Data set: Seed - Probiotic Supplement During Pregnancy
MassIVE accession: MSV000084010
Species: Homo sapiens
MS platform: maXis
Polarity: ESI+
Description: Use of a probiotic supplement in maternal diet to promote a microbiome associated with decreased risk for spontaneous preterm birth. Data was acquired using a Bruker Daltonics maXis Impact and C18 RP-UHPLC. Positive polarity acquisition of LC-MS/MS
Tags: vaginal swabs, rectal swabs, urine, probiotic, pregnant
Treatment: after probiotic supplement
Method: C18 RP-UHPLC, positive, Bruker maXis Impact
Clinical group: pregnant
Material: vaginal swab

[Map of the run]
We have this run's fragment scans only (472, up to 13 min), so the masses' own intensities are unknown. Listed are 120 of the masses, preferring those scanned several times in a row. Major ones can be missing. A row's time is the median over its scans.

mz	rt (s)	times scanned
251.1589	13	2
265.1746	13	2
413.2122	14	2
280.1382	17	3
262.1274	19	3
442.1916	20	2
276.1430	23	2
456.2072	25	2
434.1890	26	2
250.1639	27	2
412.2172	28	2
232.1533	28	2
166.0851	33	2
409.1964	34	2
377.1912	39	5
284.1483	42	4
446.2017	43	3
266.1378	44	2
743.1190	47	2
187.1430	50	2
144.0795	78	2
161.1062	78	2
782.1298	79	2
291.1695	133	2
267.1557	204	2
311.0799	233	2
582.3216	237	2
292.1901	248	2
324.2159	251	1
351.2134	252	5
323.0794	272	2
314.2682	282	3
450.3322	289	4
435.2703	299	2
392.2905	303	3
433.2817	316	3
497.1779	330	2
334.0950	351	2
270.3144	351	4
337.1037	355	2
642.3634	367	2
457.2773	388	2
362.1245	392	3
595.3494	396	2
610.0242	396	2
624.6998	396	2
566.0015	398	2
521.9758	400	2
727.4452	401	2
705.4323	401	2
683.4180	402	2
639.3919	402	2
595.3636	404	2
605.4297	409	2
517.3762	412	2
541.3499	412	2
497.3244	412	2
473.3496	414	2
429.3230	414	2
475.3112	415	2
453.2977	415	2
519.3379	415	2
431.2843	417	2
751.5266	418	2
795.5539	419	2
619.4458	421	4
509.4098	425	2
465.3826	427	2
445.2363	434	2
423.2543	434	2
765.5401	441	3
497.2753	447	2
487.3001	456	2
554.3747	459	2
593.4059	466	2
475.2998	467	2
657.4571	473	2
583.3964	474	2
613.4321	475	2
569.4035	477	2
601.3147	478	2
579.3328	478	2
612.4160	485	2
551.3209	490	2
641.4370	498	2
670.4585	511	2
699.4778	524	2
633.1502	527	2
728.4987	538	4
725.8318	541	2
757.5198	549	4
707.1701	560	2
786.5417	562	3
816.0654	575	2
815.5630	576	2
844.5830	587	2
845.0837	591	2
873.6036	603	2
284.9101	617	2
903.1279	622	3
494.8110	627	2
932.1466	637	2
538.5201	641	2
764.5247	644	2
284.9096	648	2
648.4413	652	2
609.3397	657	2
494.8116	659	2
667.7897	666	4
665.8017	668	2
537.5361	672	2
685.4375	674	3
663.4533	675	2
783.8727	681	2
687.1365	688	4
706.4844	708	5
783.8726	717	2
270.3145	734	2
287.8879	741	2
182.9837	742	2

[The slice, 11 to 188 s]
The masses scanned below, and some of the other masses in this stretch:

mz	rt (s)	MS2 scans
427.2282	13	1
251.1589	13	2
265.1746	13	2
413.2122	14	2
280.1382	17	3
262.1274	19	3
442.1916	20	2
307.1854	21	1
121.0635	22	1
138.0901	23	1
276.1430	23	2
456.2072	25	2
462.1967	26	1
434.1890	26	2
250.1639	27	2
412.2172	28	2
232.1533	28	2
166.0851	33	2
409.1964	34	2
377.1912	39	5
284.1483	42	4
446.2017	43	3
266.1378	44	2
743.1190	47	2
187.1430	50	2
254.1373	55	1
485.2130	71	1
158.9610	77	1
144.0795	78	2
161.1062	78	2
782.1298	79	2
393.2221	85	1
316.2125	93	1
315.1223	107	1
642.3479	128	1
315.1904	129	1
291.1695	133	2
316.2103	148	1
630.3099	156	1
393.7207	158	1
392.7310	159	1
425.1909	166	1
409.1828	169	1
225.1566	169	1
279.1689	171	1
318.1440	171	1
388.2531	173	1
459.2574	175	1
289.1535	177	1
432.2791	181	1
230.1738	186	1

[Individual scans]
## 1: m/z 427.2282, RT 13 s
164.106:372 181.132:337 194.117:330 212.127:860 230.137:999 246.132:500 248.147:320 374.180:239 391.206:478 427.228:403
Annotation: Tentative formulas, best first: C17H35N2O10+, score 0.39. Mass differences fit 2 H2O to 391.206.

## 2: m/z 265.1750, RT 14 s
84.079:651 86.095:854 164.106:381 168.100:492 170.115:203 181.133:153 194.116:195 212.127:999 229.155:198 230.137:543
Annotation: Ion C11H25N2O5+, likely [M+H]+ of C11H24N2O5; structure open.
Chance of each structure for C11H24N2O5 [M+H]+:
- 0.05 NCCCCCNC(C=O)C(O)C(O)C(O)CO (in silico)
- 0.04 NCCCCCNCC(=O)C(O)C(O)C(O)CO (in silico)
- 0.03 NCCCCCNC1C(O)OC(CO)C(O)C1O (in silico)
- 0.88 not listed
Fragment ions:
- 84.079 C5H10N+
- 86.095 C5H12N+
- 164.106 C10H14NO+
- 168.100 C9H14NO2+
- 170.115 C9H16NO2+
- 181.133 C10H17N2O+
- 194.116 C11H16NO2+
- 212.127 C11H18NO3+ (loss of 2 H2O + NH3)
- 229.155 C11H21N2O3+ (loss of 2 H2O)
- 230.137 C11H20NO4+ (loss of H2O + NH3)

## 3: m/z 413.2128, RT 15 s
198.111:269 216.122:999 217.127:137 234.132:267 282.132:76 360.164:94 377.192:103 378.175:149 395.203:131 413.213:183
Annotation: Ion C16H33N2O10+, likely [M+H]+ of C16H32N2O10; structure open. This scan alone may not settle the call.
Fragment ions:
- 198.111 C10H16NO3+
- 216.122 C10H18NO4+
- 234.132 C10H20NO5+
- 282.132 C14H20NO5+
- 360.164 C16H26NO8+ (loss of 2 H2O + NH3)
- 377.192 C16H29N2O8+ (loss of 2 H2O)
- 378.175 C16H28NO9+ (loss of H2O + NH3)
- 395.203 C16H31N2O9+ (loss of H2O)
- 413.213 C16H33N2O10+ precursor

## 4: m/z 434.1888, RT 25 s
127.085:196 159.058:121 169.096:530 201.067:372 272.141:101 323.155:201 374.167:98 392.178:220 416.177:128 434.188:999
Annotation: Ion C17H32N5O4S2+, likely [M+H]+ of C17H31N5O4S2; structure open. This scan alone may not settle the call.
Fragment ions:
- 127.085 C6H11N2O+
- 159.058 C6H11N2OS+
- 169.096 C8H13N2O2+
- 272.141 C12H22N3O2S+
- 323.155 C12H27N4O2S2+
- 374.167 C15H28N5O2S2+ (loss of C2H4O2)
- 392.178 C15H30N5O3S2+ (loss of C2H2O)
- 416.177 C17H30N5O3S2+ (loss of H2O)
- 434.188 C17H32N5O4S2+ precursor

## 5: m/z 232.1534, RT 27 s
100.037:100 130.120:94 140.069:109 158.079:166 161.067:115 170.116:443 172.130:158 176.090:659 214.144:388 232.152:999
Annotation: Ion formula C11H22NO4+; adduct and structure open. This scan alone may not settle the call.
Fragment ions:
- 100.037 C4H6NO2+
- 130.120 C7H16NO+
- 158.079 C7H12NO3+ (loss of C4H10O)
- 170.116 C9H16NO2+ (loss of C2H6O2)
- 172.130 C9H18NO2+ (loss of C2H4O2)
- 176.090 C7H14NO4+ (loss of C4H8)
- 214.144 C11H20NO3+ (loss of H2O)
- 232.152 C11H22NO4+ precursor

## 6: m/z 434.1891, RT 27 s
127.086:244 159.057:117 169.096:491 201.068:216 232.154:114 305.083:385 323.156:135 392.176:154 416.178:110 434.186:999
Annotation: Tentative composition C17H32N5O4S2+.
Fragment ions:
- 127.086 C6H11N2O+
- 159.057 C6H11N2OS+
- 169.096 C8H13N2O2+
- 323.156 C12H27N4O2S2+
- 392.176 C15H30N5O3S2+ (loss of C2H2O)
- 416.178 C17H30N5O3S2+ (loss of H2O)
- 434.186 C17H32N5O4S2+ precursor

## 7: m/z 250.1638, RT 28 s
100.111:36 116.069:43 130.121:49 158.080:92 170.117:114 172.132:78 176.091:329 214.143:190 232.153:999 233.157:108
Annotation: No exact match. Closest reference: *NC(C=O)C(O)C(O)C(O)CO with * = one 10:1 alkyl chain ([M+H]+ 318.2275), shifted by -68.0626 (-C5H8). 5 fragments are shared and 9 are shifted. Likely C11H23NO5, observed as [M+H]+. Treat the relationship as a lead only.
Fragment ions:
- 100.111 C6H14N+
- 130.121 C7H16NO+
- 172.132 C9H18NO2+ (loss of C2H6O3)
- 176.091 C7H14NO4+ (loss of C4H10O)
- 214.143 C11H20NO3+ (loss of 2 H2O)
- 232.153 C11H22NO4+ (loss of H2O)

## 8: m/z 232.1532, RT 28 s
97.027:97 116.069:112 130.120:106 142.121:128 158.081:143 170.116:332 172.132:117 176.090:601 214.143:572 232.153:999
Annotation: Comes out with scan 7, and the two masses fit one molecule, C11H23NO5, as [M+H]+ there and [M+H-H2O]+ here. That would make the ion C11H22NO4+.
Fragment ions:
- 97.027 C5H5O2+
- 116.069 C5H10NO2+
- 130.120 C7H16NO+
- 142.121 C8H16NO+ (loss of C3H6O3)
- 158.081 C7H12NO3+ (loss of C4H10O)
- 170.116 C9H16NO2+ (loss of C2H6O2)
- 172.132 C9H18NO2+ (loss of C2H4O2)
- 176.090 C7H14NO4+ (loss of C4H8)
- 214.143 C11H20NO3+ (loss of H2O)
- 232.153 C11H22NO4+ precursor

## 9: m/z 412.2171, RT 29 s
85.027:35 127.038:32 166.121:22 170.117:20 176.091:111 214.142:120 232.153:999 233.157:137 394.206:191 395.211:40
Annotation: Ion C17H34NO10+, likely [M+H]+ of C17H33NO10; structure open.
Fragment ions:
- 176.091 C7H14NO4+
- 214.142 C11H20NO3+
- 232.153 C11H22NO4+
- 394.206 C17H32NO9+ (loss of H2O)

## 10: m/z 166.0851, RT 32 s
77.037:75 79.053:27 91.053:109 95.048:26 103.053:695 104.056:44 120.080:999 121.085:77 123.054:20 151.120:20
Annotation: Ion C9H12NO2+, likely [M+H]+ of C9H11NO2; structure open.
Chance of each structure for C9H11NO2 [M+H]+:
- 0.30 Phenylalanine, NC(Cc1ccccc1)C(=O)O
- 0.70 not listed
Fragment ions:
- 77.037 C6H5+ (loss of C3H7NO2)
- 91.053 C7H7+ (loss of C2H5NO2)
- 103.053 C8H7+ (loss of CH5NO2)
- 120.080 C8H10N+ (loss of CH2O2)

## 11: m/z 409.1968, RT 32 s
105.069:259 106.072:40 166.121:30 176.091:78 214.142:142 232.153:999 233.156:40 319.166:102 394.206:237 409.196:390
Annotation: Tentative formulas, best first: C20H29N2O7+, score 0.33.

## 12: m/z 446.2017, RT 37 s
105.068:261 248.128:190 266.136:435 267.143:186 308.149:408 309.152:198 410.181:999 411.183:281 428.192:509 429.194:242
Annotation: Ion C20H32NO10+, likely [M+H]+ of C20H31NO10; structure open. Class: Organooxygen compounds. This scan alone may not settle the call.
Fragment ions:
- 105.068 C8H9+
- 248.128 C14H18NO3+
- 266.136 C14H20NO4+
- 267.143 C11H23O7+
- 308.149 C16H22NO5+
- 410.181 C20H28NO8+ (loss of 2 H2O)
- 428.192 C20H30NO9+ (loss of H2O)

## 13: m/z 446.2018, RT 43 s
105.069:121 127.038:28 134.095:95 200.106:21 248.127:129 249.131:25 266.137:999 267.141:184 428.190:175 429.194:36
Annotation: Ion C20H32NO10+, likely [M+H]+ of C20H31NO10; structure open. Class: Organooxygen compounds.
Fragment ions:
- 105.069 C8H9+
- 134.095 C9H12N+
- 248.127 C14H18NO3+
- 266.137 C14H20NO4+
- 428.190 C20H30NO9+ (loss of H2O)

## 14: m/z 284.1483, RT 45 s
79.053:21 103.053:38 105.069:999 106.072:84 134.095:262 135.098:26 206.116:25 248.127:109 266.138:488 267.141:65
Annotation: Ion C14H22NO5+, likely [M+H]+ of C14H21NO5; structure open.
Chance of each structure for C14H21NO5 [M+H]+:
- 0.14 3,4,5,6-tetrahydroxy-2-(2-phenylethylamino)hexanal, O=CC(NCCc1ccccc1)C(O)C(O)C(O)CO
- 0.05 OCC1OC(O)(CNCCc2ccccc2)C(O)C1O (in silico)
- 0.05 OC1COC(O)(CNCCc2ccccc2)C(O)C1O (in silico)
- 0.03 OCC1(O)OC(CNCCc2ccccc2)C(O)C1O
- 0.73 not listed
Fragment ions:
- 105.069 C8H9+
- 134.095 C9H12N+
- 248.127 C14H18NO3+ (loss of 2 H2O)
- 266.138 C14H20NO4+ (loss of H2O)

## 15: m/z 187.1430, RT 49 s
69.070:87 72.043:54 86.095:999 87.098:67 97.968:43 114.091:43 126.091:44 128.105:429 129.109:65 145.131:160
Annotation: Ion C9H19N2O2+, likely [M+H]+ of C9H18N2O2; structure open. Class: Carboxylic acids and derivatives.
Chance of each structure for C9H18N2O2 [M+H]+:
- 0.23 N-(5-acetamidopentyl)acetamide, CC(=O)NCCCCCNC(C)=O
- 0.77 not listed
Fragment ions:
- 69.070 C5H9+
- 72.043 C3H6NO+
- 86.095 C5H12N+
- 114.091 C6H12NO+ (loss of C3H7NO)
- 126.091 C7H12NO+ (loss of C2H7NO)
- 128.105 C7H14NO+ (loss of C2H5NO)
- 145.131 C7H17N2O+ (loss of C2H2O)

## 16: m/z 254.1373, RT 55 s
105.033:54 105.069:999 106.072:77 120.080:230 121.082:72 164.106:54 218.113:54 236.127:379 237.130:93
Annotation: Ion C13H20NO4+, likely [M+H]+ of C13H19NO4; structure open. Class: Benzene and substituted derivatives.
Fragment ions:
- 105.033 C7H5O+
- 105.069 C8H9+
- 120.080 C8H10N+
- 164.106 C10H14NO+ (loss of C3H6O3)
- 236.127 C13H18NO3+ (loss of H2O)

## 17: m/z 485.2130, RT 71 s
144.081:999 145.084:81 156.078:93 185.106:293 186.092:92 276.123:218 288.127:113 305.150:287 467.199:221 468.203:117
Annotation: Tentative formulas, best first: C26H33N2O5S+, score 0.10. Mass differences fit H2O to 467.199, C6H12O6 to 305.150.

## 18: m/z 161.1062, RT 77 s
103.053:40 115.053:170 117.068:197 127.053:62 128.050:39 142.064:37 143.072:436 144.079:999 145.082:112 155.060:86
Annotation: Tentative composition C10H13N2+. Another ion of the same compound would help confirm this.
Fragment ions:
- 103.053 C8H7+ (loss of C2H6N2)
- 115.053 C9H7+ (loss of CH6N2)
- 117.068 C9H9+ (loss of CH4N2)
- 144.079 C10H10N+ (loss of NH3)

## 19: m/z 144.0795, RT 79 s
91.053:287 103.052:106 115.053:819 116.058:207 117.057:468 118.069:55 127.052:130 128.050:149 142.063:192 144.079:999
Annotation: Ion formula C10H10N+; adduct and structure open. Class: Indoles and derivatives.
Fragment ions:
- 91.053 C7H7+ (loss of C3H3N)
- 103.052 C8H7+ (loss of C2H3N)
- 115.053 C9H7+ (loss of CH3N)
- 127.052 C10H7+ (loss of NH3)
- 128.050 C9H6N+ (loss of CH4)
- 144.079 C10H10N+ precursor

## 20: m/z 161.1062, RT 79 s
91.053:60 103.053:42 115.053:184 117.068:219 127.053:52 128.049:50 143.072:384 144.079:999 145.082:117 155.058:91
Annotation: Tentative composition C10H13N2+. Another ion of the same compound would help confirm this.
Fragment ions:
- 91.053 C7H7+ (loss of C3H6N2)
- 103.053 C8H7+ (loss of C2H6N2)
- 115.053 C9H7+ (loss of CH6N2)
- 117.068 C9H9+ (loss of CH4N2)
- 144.079 C10H10N+ (loss of NH3)

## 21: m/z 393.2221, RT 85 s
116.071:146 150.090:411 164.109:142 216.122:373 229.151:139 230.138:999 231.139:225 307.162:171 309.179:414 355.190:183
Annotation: Ion C17H33N2O8+, likely [M+H]+ of C17H32N2O8; structure open. Class: Carboxylic acids and derivatives.
Fragment ions:
- 116.071 C5H10NO2+
- 150.090 C9H12NO+
- 216.122 C10H18NO4+
- 229.151 C11H21N2O3+
- 230.138 C11H20NO4+
- 307.162 C16H23N2O4+
- 309.179 C16H25N2O4+

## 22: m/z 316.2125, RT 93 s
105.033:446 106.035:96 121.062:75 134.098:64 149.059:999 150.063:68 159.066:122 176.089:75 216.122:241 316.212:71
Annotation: [M+H]+ of C16H29NO5; a weak lead is COC(=O)CCC(=O)OCCN1C(C)(C)CC(O)CC1(C)C or something close to it. This scan alone may not settle the call.
Chance of each structure for C16H29NO5 [M+H]+:
- 0.33 COC(=O)CCC(=O)OCCN1C(C)(C)CC(O)CC1(C)C
- 0.06 C=C(CC(=O)OC)OOCCN1C(C)(C)CC(O)CC1(C)C
- 0.04 COC(=O)CCC(=O)OCCN1C(C)(C)CCC(O)C1(C)C
- 0.57 not listed
Fragment ions:
- 105.033 C7H5O+
- 149.059 C9H9O2+
- 176.089 C7H14NO4+
- 216.122 C10H18NO4+
- 316.212 C16H30NO5+ precursor

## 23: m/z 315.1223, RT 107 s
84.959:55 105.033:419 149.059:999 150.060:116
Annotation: Likely Diethylene glycol dibenzoate, O=C(OCCOCCOC(=O)c1ccccc1)c1ccccc1 (C18H18O5, [M+H]+). This scan alone may not settle the call.
Chance of each structure for C18H18O5 [M+H]+:
- 0.77 Diethylene glycol dibenzoate, O=C(OCCOCCOC(=O)c1ccccc1)c1ccccc1
- 0.23 not listed
Fragment ions:
- 105.033 C7H5O+ benzoyl
- 149.059 C9H9O2+ (*CCOC(=O)c1ccccc1)

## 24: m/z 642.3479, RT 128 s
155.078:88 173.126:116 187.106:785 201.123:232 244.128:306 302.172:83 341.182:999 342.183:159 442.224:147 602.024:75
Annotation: Ion C28H48N7O10+, likely [M+H]+ of C28H47N7O10; structure open. Class: Polypeptides.
Chance of each structure for C28H47N7O10 [M+H]+:
- 0.14 CC(NC(=O)C1CCCN1C(=O)CNC(=O)C1CCCN1C(=O)C(NC(=O)C(NC(=O)C(N)C(C)O)C(C)C)C(C)O)C(=O)O (in silico)
- 0.86 not listed
Fragment ions:
- 187.106 C8H15N2O3+
- 201.123 C9H17N2O3+

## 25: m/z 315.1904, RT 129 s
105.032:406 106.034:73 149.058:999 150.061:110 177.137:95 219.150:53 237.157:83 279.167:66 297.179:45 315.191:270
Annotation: Tentative composition C15H27N2O5+. This scan alone may not settle the call.
Fragment ions:
- 105.032 C7H5O+
- 149.058 C9H9O2+
- 177.137 C11H17N2+
- 237.157 C13H21N2O2+ (loss of C2H6O3)
- 279.167 C15H23N2O3+ (loss of 2 H2O)
- 297.179 C15H25N2O4+ (loss of H2O)
- 315.191 C15H27N2O5+ precursor

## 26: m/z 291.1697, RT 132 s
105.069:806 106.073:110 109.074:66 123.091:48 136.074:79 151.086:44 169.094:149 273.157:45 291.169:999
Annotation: Ion C16H23N2O3+, likely [M+H]+ of C16H22N2O3; structure open.
Fragment ions:
- 105.069 C8H9+
- 109.074 C6H9N2+
- 123.091 C7H11N2+
- 136.074 C8H10NO+
- 151.086 C8H11N2O+
- 169.094 C8H13N2O2+
- 273.157 C16H21N2O2+ (loss of H2O)
- 291.169 C16H23N2O3+ precursor

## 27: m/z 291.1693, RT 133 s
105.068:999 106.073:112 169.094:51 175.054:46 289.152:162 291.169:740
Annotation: Tentative composition C16H23N2O3+. This scan alone may not settle the call.
Fragment ions:
- 105.068 C8H9+
- 169.094 C8H13N2O2+
- 291.169 C16H23N2O3+ precursor

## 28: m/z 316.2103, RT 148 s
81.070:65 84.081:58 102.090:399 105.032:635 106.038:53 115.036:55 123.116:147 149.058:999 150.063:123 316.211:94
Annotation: A weak lead: CAR 9:1;O, C16H29NO5, [M+H]+. This scan alone may not settle the call.
Fragment ions:
- 81.070 C6H9+
- 84.081 C5H10N+
- 102.090 C5H12NO+
- 105.032 C7H5O+
- 115.036 C5H7O3+
- 123.116 C9H15+
- 149.058 C9H9O2+
- 316.211 C16H30NO5+ precursor

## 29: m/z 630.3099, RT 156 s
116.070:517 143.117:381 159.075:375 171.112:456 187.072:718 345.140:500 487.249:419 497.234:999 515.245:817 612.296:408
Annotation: Ion C26H44N7O11+, likely [M+H]+ of C26H43N7O11; structure open. Class: Polypeptides.
Fragment ions:
- 116.070 C5H10NO2+
- 143.117 C7H15N2O+
- 159.075 C6H11N2O3+
- 171.112 C8H15N2O2+
- 612.296 C26H42N7O10+ (loss of H2O)

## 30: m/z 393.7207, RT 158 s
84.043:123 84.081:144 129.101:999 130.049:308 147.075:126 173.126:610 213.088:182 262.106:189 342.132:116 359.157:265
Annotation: Low-mass fragments fit 84.081 C5H10N+.

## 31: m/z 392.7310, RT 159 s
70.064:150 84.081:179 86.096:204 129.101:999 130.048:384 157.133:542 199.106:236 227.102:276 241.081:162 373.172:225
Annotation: Low-mass fragments fit 86.096 C5H12N+, 84.081 C5H10N+, 70.064 C4H8N+. Often a marker: 86.096 (leucine or isoleucine immonium), 84.081 (lysine or pipecolate immonium), 70.064 (proline immonium); isomers are possible.

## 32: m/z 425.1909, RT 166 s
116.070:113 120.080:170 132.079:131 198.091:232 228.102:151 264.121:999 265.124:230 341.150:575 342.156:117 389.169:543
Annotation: Ion C20H29N2O8+, likely [M+H]+ of C20H28N2O8; structure open. Class: Carboxylic acids and derivatives.
Chance of each structure for C20H28N2O8 [M+H]+:
- 0.19 O=C(CNC(Cc1ccccc1)C(=O)N1CCCC1C(=O)O)C(O)C(O)C(O)CO (in silico)
- 0.04 O=C(O)C1CCCN1C(=O)C(Cc1ccccc1)NCC1(O)OC(CO)C(O)C1O (in silico)
- 0.77 not listed
Fragment ions:
- 116.070 C5H10NO2+
- 120.080 C8H10N+
- 132.079 C9H10N+
- 198.091 C13H12NO+
- 228.102 C14H14NO2+
- 264.121 C14H18NO4+
- 341.150 C19H21N2O4+
- 389.169 C20H25N2O6+ (loss of 2 H2O)

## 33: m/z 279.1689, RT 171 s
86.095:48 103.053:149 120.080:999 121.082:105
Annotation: [M+H]+ of C15H22N2O3; a weak lead is 2-[[(2S)-2-amino-3-phenylpropanoyl]amino]hexanoic acid, CCCCC(NC(=O)C(N)Cc1ccccc1)C(=O)O or something close to it. Class: Carboxylic acids and derivatives.
Fragment ions:
- 86.095 C5H12N+
- 103.053 C8H7+
- 120.080 C8H10N+

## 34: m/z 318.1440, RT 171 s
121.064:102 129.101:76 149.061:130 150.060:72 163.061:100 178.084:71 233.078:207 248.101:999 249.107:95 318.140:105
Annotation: Ion C16H20N3O4+, likely [M+H]+ of C16H19N3O4; structure open.
Fragment ions:
- 121.064 C8H9O+
- 129.101 C6H13N2O+
- 178.084 C10H12NO2+
- 233.078 C13H13O4+ (loss of C3H7N3)
- 248.101 C12H14N3O3+ (loss of C4H6O)
- 318.140 C16H20N3O4+ precursor

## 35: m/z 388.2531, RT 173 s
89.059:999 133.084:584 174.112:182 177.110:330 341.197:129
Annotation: Likely Octaethylene glycol, OCCOCCOCCOCCOCCOCCOCCOCCO (C16H34O9, [M+NH4]+).
Chance of each structure for C16H34O9 [M+NH4]+:
- 0.80 Octaethylene glycol, OCCOCCOCCOCCOCCOCCOCCOCCO
- 0.20 not listed
Fragment ions:
- 89.059 C4H9O2+ (*CCOCCO)
- 133.084 C6H13O3+ (*CCOCCOCCO)
- 174.112 C8H16NO3+
- 177.110 C8H17O4+ (*CCOCCOCCOCCO)

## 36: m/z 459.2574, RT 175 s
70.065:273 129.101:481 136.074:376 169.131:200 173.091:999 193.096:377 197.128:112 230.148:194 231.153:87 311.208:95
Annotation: Low-mass fragments fit 70.065 C4H8N+. Often a marker: 70.065 (proline immonium); isomers are possible.

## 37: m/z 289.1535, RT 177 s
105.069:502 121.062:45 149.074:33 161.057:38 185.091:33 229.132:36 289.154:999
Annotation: Tentative formulas, best first: C16H21N2O3+, score 0.32.

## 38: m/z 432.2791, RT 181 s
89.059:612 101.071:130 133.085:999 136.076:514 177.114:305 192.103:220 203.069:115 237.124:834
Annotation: Tentative composition C18H42NO10+. Another ion of the same compound would help confirm this.
Fragment ions:
- 89.059 C4H9O2+
- 133.085 C6H13O3+
- 203.069 C12H11O3+
- 237.124 C17H17O+

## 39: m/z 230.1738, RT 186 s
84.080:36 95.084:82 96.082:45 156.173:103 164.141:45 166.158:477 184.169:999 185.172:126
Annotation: Ion C12H24NO3+, likely [M+H]+ of C12H23NO3; structure open. Class: Carboxylic acids and derivatives.
Fragment ions:
- 95.084 C7H11+
- 156.173 C10H22N+ (loss of C2H2O3)
- 164.141 C11H18N+
- 166.158 C11H20N+ (loss of CH2O2 + H2O)
- 184.169 C11H22NO+ (loss of CH2O2)

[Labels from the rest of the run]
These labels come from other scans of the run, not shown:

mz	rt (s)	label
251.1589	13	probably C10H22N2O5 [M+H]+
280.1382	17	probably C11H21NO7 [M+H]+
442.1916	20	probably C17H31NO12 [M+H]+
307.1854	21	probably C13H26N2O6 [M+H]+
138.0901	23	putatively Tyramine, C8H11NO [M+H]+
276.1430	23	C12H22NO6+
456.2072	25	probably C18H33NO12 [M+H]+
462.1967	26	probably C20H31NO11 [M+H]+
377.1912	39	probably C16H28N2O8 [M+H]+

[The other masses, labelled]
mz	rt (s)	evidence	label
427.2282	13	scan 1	unlabelled
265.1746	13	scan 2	probably C11H24N2O5 [M+H]+
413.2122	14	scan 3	probably C16H32N2O10 [M+H]+
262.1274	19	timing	probably [M+H-H2O]+ of the molecule that gives 280.1382 (C11H21NO7)
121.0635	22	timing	probably [M+H-NH3]+ of the molecule that gives 138.0901 (putatively Tyramine)
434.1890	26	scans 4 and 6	probably C17H31N5O4S2 [M+H]+
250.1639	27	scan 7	probably C11H23NO5 [M+H]+
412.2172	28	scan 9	probably C17H33NO10 [M+H]+
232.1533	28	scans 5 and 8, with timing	probably [M+H-H2O]+ of the molecule that gives 250.1639 (C11H23NO5)
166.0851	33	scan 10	probably C9H11NO2 [M+H]+
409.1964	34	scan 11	unlabelled
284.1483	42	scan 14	probably C14H21NO5 [M+H]+
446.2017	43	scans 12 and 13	probably C20H31NO10 [M+H]+
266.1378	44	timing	probably [M+H-H2O]+ of the molecule that gives 284.1483 (C14H21NO5)
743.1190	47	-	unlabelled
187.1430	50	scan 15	probably C9H18N2O2 [M+H]+
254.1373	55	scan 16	probably C13H19NO4 [M+H]+
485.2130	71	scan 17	unlabelled
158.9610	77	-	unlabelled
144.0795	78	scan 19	C10H10N+
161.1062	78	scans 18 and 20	tentatively C10H13N2+
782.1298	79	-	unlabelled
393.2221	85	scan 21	probably C17H32N2O8 [M+H]+
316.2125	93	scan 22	tentatively COC(=O)CCC(=O)OCCN1C(C)(C)CC(O)CC1(C)C or an isomer, C16H29NO5 [M+H]+, usually a lab contaminant
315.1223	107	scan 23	likely Diethylene glycol dibenzoate, C18H18O5 [M+H]+, usually a lab contaminant
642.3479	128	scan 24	probably C28H47N7O10 [M+H]+
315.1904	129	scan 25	tentatively C15H27N2O5+
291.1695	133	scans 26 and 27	probably C16H22N2O3 [M+H]+
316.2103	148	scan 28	tentatively CAR 9:1;O, C16H29NO5 [M+H]+
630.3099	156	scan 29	probably C26H43N7O11 [M+H]+
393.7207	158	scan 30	unlabelled
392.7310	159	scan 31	unlabelled
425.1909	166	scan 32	probably C20H28N2O8 [M+H]+
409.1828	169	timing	probably [M+K]+ of the molecule that gives 388.2531 (likely Octaethylene glycol), usually a lab contaminant
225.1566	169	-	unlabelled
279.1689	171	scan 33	tentatively 2-[[(2S)-2-amino-3-phenylpropanoyl]amino]hexanoic acid or an isomer, C15H22N2O3 [M+H]+
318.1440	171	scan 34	probably C16H19N3O4 [M+H]+
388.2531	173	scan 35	likely Octaethylene glycol, C16H34O9 [M+NH4]+, usually a lab contaminant
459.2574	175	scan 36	unlabelled
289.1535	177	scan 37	unlabelled
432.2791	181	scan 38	tentatively C18H42NO10+
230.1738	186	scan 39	probably C12H23NO3 [M+H]+

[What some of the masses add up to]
- At 17 s, 2 masses probably come from one molecule, C11H21NO7: 280.1382 [M+H]+ and 262.1274 [M+H-H2O]+.
- At 23 s, 2 masses probably come from one molecule, putatively Tyramine (C8H11NO): 138.0901 [M+H]+ and 121.0635 [M+H-NH3]+.
- At 27 s, 2 masses probably come from one molecule, C11H23NO5: 250.1639 [M+H]+ and 232.1533 [M+H-H2O]+.
- At 42 s, 2 masses probably come from one molecule, C14H21NO5: 284.1483 [M+H]+ and 266.1378 [M+H-H2O]+.
- At 173 s, 2 masses probably come from one molecule, likely Octaethylene glycol (C16H34O9), usually a lab contaminant: 388.2531 [M+NH4]+ and 409.1828 [M+K]+.